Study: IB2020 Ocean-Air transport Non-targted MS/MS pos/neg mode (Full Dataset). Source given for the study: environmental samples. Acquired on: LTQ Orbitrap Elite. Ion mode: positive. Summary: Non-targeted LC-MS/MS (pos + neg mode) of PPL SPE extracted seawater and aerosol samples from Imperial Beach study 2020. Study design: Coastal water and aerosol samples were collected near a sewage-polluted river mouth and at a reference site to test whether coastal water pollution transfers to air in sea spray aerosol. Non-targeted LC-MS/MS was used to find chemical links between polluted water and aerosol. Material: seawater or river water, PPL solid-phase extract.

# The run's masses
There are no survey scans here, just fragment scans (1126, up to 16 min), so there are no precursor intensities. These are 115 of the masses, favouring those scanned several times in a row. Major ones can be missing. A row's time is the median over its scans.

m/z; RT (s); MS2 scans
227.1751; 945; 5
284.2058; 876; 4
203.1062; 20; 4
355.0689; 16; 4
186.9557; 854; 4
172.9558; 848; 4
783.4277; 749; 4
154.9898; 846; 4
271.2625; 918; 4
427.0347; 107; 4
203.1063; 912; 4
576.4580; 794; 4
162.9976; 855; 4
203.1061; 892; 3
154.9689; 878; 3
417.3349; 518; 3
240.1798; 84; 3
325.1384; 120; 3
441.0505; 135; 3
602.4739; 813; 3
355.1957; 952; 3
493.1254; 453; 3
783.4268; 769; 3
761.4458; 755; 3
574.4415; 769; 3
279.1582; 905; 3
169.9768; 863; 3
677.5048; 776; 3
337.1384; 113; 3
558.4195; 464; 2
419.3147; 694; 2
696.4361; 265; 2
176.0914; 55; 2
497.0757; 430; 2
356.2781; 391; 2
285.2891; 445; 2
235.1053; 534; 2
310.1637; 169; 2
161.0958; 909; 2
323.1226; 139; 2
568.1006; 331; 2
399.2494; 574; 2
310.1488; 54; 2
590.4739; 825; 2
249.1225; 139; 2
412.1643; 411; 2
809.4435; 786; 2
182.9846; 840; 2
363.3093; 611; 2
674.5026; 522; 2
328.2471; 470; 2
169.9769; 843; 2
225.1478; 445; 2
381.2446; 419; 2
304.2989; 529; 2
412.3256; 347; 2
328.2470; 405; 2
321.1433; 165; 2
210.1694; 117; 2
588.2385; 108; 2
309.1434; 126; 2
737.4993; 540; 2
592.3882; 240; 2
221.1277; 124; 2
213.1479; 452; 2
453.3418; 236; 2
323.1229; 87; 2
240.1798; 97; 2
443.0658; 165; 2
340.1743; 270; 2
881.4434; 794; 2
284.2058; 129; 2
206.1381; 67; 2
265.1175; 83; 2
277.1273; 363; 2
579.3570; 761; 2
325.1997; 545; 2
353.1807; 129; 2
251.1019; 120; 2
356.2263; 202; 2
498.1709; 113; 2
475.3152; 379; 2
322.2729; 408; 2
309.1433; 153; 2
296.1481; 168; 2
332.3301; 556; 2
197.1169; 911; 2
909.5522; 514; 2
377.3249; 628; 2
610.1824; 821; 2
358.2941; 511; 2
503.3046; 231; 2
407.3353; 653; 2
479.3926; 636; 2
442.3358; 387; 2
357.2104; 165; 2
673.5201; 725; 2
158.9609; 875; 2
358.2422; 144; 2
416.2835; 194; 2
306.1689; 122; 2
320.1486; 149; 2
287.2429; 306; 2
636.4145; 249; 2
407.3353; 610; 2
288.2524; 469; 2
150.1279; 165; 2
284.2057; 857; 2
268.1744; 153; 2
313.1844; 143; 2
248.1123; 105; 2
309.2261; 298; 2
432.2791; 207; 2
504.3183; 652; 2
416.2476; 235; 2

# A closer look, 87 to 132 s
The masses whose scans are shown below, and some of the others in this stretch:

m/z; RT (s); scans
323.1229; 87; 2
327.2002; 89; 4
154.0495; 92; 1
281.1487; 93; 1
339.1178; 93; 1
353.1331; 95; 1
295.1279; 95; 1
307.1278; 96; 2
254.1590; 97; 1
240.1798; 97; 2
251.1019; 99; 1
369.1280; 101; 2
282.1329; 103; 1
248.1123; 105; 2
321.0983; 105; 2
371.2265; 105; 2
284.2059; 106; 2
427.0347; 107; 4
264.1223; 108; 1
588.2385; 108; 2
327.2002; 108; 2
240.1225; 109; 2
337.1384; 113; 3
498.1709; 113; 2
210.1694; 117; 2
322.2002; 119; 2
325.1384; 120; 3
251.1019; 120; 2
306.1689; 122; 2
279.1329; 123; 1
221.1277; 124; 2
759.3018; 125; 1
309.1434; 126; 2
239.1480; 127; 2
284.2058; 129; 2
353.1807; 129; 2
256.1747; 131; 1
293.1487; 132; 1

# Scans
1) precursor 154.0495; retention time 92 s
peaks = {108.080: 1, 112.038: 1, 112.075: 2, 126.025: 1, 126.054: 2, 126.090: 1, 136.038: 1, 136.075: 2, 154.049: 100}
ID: C7H8NO3+; most likely C7H7NO3 as [M+H]+. No structure assigned.

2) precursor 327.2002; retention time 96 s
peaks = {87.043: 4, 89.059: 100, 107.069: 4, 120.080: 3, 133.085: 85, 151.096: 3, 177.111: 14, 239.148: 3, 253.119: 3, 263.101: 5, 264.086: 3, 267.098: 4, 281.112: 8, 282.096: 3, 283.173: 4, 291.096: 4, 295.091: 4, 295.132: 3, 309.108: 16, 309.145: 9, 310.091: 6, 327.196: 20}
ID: [M+H]+ of C14H30O8, probably heptaethylene glycol, OCCOCCOCCOCCOCCOCCOCCO. Estimated probability 0.85.
Assigned peaks: m/z 327.196 C14H31O8+ (precursor); m/z 177.111 C8H17O4+ (loss of C6H14O4); m/z 133.085 C6H13O3+ (loss of C8H18O5); m/z 107.069 C4H11O3+; m/z 89.059 C4H9O2+; m/z 87.043 C4H7O2+
Candidates for C14H30O8 [M+H]+, with the chance of each: heptaethylene glycol, OCCOCCOCCOCCOCCOCCOCCO (85%); not listed (15%)

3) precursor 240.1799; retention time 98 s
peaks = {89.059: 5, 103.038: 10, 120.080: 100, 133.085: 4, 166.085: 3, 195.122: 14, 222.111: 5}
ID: Ion formula C10H26NO5+; adduct and structure open. A better scan would help confirm this. Estimated probability 0.97.
Assigned peaks: m/z 195.122 C8H19O5+ (loss of C2H7N); m/z 103.038 C4H7O3+; m/z 89.059 C4H9O2+

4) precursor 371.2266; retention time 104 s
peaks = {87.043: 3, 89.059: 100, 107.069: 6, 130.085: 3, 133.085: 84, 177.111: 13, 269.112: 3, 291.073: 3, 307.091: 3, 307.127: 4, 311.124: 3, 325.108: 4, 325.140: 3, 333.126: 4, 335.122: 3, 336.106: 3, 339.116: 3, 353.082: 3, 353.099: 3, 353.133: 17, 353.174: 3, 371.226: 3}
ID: [M+H]+ of C16H34O9; best candidate, uncertain: Octaethylene glycol, OCCOCCOCCOCCOCCOCCOCCOCCO. A better scan would help confirm this. Estimated probability 0.70.
Assigned peaks: m/z 371.226 C16H35O9+ (precursor); m/z 177.111 C8H17O4+ (loss of C8H18O5); m/z 133.085 C6H13O3+; m/z 107.069 C4H11O3+; m/z 89.059 C4H9O2+
Candidates for C16H34O9 [M+H]+, with the chance of each: Octaethylene glycol, OCCOCCOCCOCCOCCOCCOCCOCCO (70%); not listed (30%)

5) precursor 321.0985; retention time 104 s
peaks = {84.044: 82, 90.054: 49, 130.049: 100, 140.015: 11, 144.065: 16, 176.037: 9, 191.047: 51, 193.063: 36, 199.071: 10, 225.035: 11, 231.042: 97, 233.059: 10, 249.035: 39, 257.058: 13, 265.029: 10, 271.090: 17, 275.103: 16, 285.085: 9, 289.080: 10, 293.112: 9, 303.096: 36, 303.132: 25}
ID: Fragments with one fitting formula: 130.049 C5H8NO3+, 90.054 C3H8NO2+, 84.044 C4H6NO+. Commonly read as 84.044 (glutamate or glutamine fragment), though other structures fit.

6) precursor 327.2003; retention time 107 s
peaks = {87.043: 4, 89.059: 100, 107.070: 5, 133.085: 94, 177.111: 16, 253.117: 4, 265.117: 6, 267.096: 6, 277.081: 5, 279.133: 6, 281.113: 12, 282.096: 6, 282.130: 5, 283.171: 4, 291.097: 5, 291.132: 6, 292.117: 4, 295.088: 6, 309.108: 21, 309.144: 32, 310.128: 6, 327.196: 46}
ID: [M+H]+ of C14H30O8: heptaethylene glycol, OCCOCCOCCOCCOCCOCCOCCO. A better scan would help confirm this. Estimated probability 0.92.
Assigned peaks: m/z 327.196 C14H31O8+ (precursor); m/z 177.111 C8H17O4+ (loss of C6H14O4); m/z 133.085 C6H13O3+ (loss of C8H18O5); m/z 107.070 C4H11O3+; m/z 89.059 C4H9O2+; m/z 87.043 C4H7O2+
Candidates for C14H30O8 [M+H]+, with the chance of each: heptaethylene glycol, OCCOCCOCCOCCOCCOCCOCCO (92%); not listed (8%)

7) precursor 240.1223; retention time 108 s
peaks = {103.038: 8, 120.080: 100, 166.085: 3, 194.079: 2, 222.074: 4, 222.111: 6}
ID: C12H18NO4+; most likely C12H17NO4 as [M+H]+. No structure assigned. Estimated probability 0.92.
Assigned peaks: m/z 222.111 C12H16NO3+ (loss of H2O); m/z 120.080 C8H10N+ (loss of C4H8O4); m/z 103.038 C4H7O3+ (loss of C8H11NO)
Candidates for C12H17NO4 [M+H]+, with the chance of each: 2,3-dihydroxypropyl (2S)-2-amino-3-phenylpropanoate, NC(Cc1ccccc1)C(=O)OCC(O)CO (42%); NC(Cc1ccccc1)C(=O)OC(CO)CO (in silico) (4%); not listed (54%)

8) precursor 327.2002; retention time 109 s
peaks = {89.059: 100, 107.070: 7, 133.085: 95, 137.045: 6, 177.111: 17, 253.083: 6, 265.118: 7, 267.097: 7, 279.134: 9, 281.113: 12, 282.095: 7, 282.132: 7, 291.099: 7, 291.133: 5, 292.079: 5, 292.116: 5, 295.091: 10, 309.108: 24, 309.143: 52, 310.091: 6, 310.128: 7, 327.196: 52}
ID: Likely heptaethylene glycol, OCCOCCOCCOCCOCCOCCOCCO or a close isomer (C14H30O8, [M+H]+). Estimated probability 0.73.
Assigned peaks: m/z 327.196 C14H31O8+ (precursor); m/z 177.111 C8H17O4+ (loss of C6H14O4); m/z 133.085 C6H13O3+ (loss of C8H18O5); m/z 107.070 C4H11O3+; m/z 89.059 C4H9O2+
Candidates for C14H30O8 [M+H]+, with the chance of each: heptaethylene glycol, OCCOCCOCCOCCOCCOCCOCCO (23%); not listed (77%)

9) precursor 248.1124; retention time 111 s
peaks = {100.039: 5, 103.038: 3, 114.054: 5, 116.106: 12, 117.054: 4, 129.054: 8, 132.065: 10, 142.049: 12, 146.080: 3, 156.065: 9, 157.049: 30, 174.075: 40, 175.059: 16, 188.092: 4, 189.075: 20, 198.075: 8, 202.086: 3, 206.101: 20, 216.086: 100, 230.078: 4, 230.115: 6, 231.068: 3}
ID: C10H18NO6+; most likely C10H17NO6 as [M+H]+. No structure assigned. Estimated probability 0.85. Likely class: Carboxylic acids and derivatives.
Assigned peaks: m/z 216.086 C9H14NO5+ (loss of CH4O); m/z 206.101 C8H16NO5+ (loss of C2H2O); m/z 198.075 C9H12NO4+; m/z 189.075 C8H13O5+ (loss of C2H5NO); m/z 175.059 C7H11O5+ (loss of C3H7NO); m/z 174.075 C7H12NO4+ (loss of C3H6O2); m/z 157.049 C7H9O4+ (loss of C3H9NO2); m/z 156.065 C7H10NO3+ (loss of C3H8O3); m/z 142.049 C6H8NO3+ (loss of C4H10O3); m/z 132.065 C5H10NO3+ (loss of C5H8O3); m/z 129.054 C6H9O3+ (loss of C4H9NO3); m/z 116.106 C6H14NO+ (loss of C4H4O5); m/z 114.054 C5H8NO2+ (loss of C5H10O4); m/z 100.039 C4H6NO2+ (loss of C6H12O4)

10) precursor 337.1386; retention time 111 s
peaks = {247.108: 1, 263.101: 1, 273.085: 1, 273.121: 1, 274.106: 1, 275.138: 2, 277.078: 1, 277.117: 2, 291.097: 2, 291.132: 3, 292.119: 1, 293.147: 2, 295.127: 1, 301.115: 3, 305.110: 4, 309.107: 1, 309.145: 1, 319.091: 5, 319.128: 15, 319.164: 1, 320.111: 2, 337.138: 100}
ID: Tentative composition C16H21N2O6+. Estimated probability 0.85.
Assigned peaks: m/z 337.138 C16H21N2O6+ (precursor); m/z 320.111 C16H18NO6+ (loss of NH3); m/z 319.128 C16H19N2O5+ (loss of H2O); m/z 301.115 C16H17N2O4+ (loss of 2 H2O); m/z 295.127 C14H19N2O5+ (loss of C2H2O); m/z 293.147 C15H21N2O4+ (loss of CO2); m/z 291.132 C15H19N2O4+ (loss of CH2O2); m/z 277.117 C14H17N2O4+ (loss of C2H4O2); m/z 275.138 C15H19N2O3+ (loss of CH2O3); m/z 274.106 C15H16NO4+ (loss of CH5NO2); m/z 273.121 C15H17N2O3+ (loss of CH2O2 + H2O); m/z 273.085 C14H13N2O4+; m/z 263.101 C13H15N2O4+ (loss of C3H6O2)

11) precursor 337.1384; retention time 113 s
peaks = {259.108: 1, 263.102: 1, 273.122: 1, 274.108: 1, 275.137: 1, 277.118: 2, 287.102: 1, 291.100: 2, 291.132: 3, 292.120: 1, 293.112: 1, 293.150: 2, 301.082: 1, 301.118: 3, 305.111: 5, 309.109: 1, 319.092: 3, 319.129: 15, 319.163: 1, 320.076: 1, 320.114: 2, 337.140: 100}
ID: Precursor loses CH4O to 305.111, CH2O2 to 291.132.

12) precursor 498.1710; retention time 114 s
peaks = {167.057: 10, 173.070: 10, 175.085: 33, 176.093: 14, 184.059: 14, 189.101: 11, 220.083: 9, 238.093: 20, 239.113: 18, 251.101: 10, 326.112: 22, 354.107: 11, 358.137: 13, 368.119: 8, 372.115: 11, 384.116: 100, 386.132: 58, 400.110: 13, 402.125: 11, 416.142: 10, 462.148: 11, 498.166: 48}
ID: Reads as calcium adduct ion (CaC17H34N2O12+). Estimated probability 0.53.

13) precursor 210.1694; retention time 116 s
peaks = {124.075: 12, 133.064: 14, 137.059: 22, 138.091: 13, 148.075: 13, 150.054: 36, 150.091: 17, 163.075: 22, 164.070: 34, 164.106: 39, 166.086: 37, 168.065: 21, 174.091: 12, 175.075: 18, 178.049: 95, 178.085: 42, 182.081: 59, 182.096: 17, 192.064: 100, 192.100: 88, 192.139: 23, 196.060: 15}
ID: Tentative composition C9H24NO4+. Another ion of the same compound would help confirm this.

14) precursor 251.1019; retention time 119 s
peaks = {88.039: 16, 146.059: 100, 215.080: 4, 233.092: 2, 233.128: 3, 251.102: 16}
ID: C12H15N2O4+; most likely C12H14N2O4 as [M+H]+. No structure assigned. Estimated probability 0.80.
Assigned peaks: m/z 251.102 C12H15N2O4+ (precursor); m/z 215.080 C12H11N2O2+ (loss of 2 H2O); m/z 146.059 C9H8NO+ (loss of C3H7NO3); m/z 88.039 C3H6NO2+ (loss of C9H9NO2)
Candidates for C12H14N2O4 [M+H]+, with the chance of each: COC(=O)C(N)CC1(O)C(=O)Nc2ccccc21 (in silico) (10%); not listed (90%)

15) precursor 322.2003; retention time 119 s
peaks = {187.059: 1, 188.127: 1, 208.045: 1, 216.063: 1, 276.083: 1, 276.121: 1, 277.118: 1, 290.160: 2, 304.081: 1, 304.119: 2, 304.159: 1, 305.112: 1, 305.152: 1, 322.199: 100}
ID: Tentative composition C18H28NO4+. A better scan would help confirm this.

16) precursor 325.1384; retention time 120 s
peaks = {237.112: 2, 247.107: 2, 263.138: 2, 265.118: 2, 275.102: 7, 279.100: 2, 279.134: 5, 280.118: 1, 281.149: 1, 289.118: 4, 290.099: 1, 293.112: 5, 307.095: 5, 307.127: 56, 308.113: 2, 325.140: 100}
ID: Tentative formulas, best first: C15H21N2O6+, score 0.97. The first would be C15H20N2O6 as [M+H]+. If C15H21N2O6+: fragments: 307.127 C15H19N2O5+, 293.112 C14H17N2O5+, 275.102 C14H15N2O4+. Precursor loses H2O to 307.127.

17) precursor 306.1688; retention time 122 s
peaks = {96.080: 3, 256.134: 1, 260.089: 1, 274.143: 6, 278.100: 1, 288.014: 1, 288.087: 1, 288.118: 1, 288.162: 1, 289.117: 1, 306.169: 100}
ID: Tentative composition C17H24NO4+. A better scan would help confirm this. Estimated probability 0.69.
Assigned peaks: m/z 306.169 C17H24NO4+ (precursor); m/z 274.143 C16H20NO3+ (loss of CH4O); m/z 96.080 C6H10N+

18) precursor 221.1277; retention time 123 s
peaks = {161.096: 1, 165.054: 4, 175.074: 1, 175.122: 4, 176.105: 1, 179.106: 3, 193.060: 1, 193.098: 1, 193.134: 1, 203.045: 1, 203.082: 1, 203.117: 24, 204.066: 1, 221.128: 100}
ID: C12H17N2O2+; most likely C12H16N2O2 as [M+H]+. No structure assigned. Estimated probability 0.78.
Assigned peaks: m/z 221.128 C12H17N2O2+ (precursor); m/z 203.117 C12H15N2O+ (loss of H2O); m/z 179.106 C11H15O2+ (loss of CH2N2); m/z 175.122 C11H15N2+ (loss of CH2O2)
Candidates for C12H16N2O2 [M+H]+, with the chance of each: 4-(5,6,7,8-tetrahydro-1,8-naphthyridin-2-yl)butanoic acid, O=C(O)CCCc1ccc2c(n1)NCCC2 (16%); not listed (84%)

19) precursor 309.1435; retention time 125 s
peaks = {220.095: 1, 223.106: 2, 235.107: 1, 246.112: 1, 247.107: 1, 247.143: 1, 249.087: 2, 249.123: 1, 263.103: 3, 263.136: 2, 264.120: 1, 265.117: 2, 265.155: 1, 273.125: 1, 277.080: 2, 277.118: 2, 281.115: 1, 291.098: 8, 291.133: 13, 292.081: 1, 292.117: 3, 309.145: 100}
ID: Precursor loses H2O to 291.133, CH4O to 277.118, CH2O2 to 263.136, C2H4O2 to 249.123.

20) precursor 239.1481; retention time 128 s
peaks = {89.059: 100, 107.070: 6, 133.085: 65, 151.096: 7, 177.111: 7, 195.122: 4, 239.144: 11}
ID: Ion formula C10H23O6+; adduct and structure open. May be an in-source fragment. Estimated probability 1.00.
Assigned peaks: m/z 195.122 C8H19O5+ (loss of C2H4O); m/z 177.111 C8H17O4+ (loss of C2H6O2); m/z 151.096 C6H15O4+ (loss of C4H8O2); m/z 133.085 C6H13O3+ (loss of C4H10O3); m/z 107.070 C4H11O3+ (loss of C6H12O3); m/z 89.059 C4H9O2+ (loss of C6H14O4)

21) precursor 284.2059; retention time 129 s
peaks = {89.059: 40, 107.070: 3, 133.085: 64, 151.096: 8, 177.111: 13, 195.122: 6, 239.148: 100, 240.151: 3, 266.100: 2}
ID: C12H30NO6+; most likely C12H26O6 as [M+NH4]+. No structure assigned. Estimated probability 0.92.
Assigned peaks: m/z 239.148 C10H23O6+ (loss of C2H7N); m/z 195.122 C8H19O5+ (loss of C4H11NO); m/z 151.096 C6H15O4+ (loss of C6H15NO2); m/z 133.085 C6H13O3+; m/z 89.059 C4H9O2+
Candidates for C12H26O6 [M+NH4]+, with the chance of each: 3,6,9,12,15-Pentaoxaheptadecan-1-ol, CCOCCOCCOCCOCCOCCO (52%); not listed (48%)

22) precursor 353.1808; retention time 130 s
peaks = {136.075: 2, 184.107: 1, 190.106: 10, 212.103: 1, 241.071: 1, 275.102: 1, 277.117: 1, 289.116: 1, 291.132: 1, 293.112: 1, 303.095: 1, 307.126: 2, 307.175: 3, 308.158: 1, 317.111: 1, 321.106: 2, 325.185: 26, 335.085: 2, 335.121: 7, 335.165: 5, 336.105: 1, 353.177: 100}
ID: Tentative formulas, best first: C16H25N4O5+, score 0.66. The first would be C16H24N4O5 as [M+H]+. If C16H25N4O5+: fragments: 325.185 C15H25N4O4+, 307.175 C15H23N4O3+, 307.126 C15H19N2O5+, 293.112 C14H17N2O5+, 291.132 C15H19N2O4+, 289.116 C15H17N2O4+, 190.106 C8H16NO4+, 136.075 C8H10NO+. Precursor loses CO to 325.185, CH2O2 to 307.175.

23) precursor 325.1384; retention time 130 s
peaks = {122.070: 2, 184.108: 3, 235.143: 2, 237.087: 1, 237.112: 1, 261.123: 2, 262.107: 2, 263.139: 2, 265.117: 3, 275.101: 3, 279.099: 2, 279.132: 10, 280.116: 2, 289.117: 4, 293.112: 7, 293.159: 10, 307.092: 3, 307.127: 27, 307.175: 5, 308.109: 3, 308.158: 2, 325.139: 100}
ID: C15H21N2O6+; most likely C15H20N2O6 as [M+H]+. No structure assigned. Estimated probability 0.77.
Assigned peaks: m/z 325.139 C15H21N2O6+ (precursor); m/z 307.127 C15H19N2O5+ (loss of H2O); m/z 289.117 C15H17N2O4+ (loss of 2 H2O); m/z 280.116 C14H18NO5+ (loss of CH3NO); m/z 279.132 C14H19N2O4+ (loss of CH2O2); m/z 275.101 C14H15N2O4+; m/z 265.117 C13H17N2O4+ (loss of C2H4O2); m/z 262.107 C14H16NO4+ (loss of CH5NO2); m/z 261.123 C14H17N2O3+ (loss of CH2O2 + H2O); m/z 235.143 C13H19N2O2+ (loss of C2H2O4)

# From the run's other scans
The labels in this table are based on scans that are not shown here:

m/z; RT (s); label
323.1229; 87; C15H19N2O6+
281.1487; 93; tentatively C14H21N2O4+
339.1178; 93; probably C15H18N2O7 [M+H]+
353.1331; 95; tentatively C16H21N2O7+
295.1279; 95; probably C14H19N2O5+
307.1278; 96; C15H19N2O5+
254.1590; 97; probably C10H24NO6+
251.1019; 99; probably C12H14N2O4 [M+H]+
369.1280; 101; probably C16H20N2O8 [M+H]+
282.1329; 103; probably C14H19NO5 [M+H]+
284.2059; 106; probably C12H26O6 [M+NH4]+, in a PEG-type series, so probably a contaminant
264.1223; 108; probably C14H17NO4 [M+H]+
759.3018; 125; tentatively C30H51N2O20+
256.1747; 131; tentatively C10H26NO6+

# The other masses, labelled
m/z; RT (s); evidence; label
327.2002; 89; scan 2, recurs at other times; likely heptaethylene glycol, C14H30O8 [M+H]+, usually a lab contaminant (perhaps background, or a peak's tail)
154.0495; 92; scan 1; probably C7H7NO3 [M+H]+
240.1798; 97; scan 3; probably C10H26NO5+, in a PEG-type series, so probably a contaminant
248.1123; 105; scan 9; probably C10H17NO6 [M+H]+
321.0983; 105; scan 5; unlabelled
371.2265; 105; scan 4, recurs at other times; tentatively Octaethylene glycol, C16H34O9 [M+H]+, usually a lab contaminant (perhaps background, or a peak's tail)
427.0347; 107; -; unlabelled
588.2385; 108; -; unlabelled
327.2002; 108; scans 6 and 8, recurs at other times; likely heptaethylene glycol, C14H30O8 [M+H]+, usually a lab contaminant (perhaps background, or a peak's tail)
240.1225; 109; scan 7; probably C12H17NO4 [M+H]+
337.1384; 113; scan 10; tentatively C16H21N2O6+
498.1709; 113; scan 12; probably a calcium adduct ion
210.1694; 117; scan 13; tentatively C9H24NO4+
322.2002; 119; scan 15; tentatively C18H28NO4+
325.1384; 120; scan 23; probably C15H20N2O6 [M+H]+
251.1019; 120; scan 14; probably C12H14N2O4 [M+H]+
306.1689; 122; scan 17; tentatively C17H24NO4+
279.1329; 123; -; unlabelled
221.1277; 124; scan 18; probably C12H16N2O2 [M+H]+
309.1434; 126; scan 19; unlabelled
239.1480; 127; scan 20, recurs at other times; C10H23O6+ (perhaps background, or a peak's tail)
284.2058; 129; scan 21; probably C12H26O6 [M+NH4]+, in a PEG-type series, so probably a contaminant
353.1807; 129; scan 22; unlabelled
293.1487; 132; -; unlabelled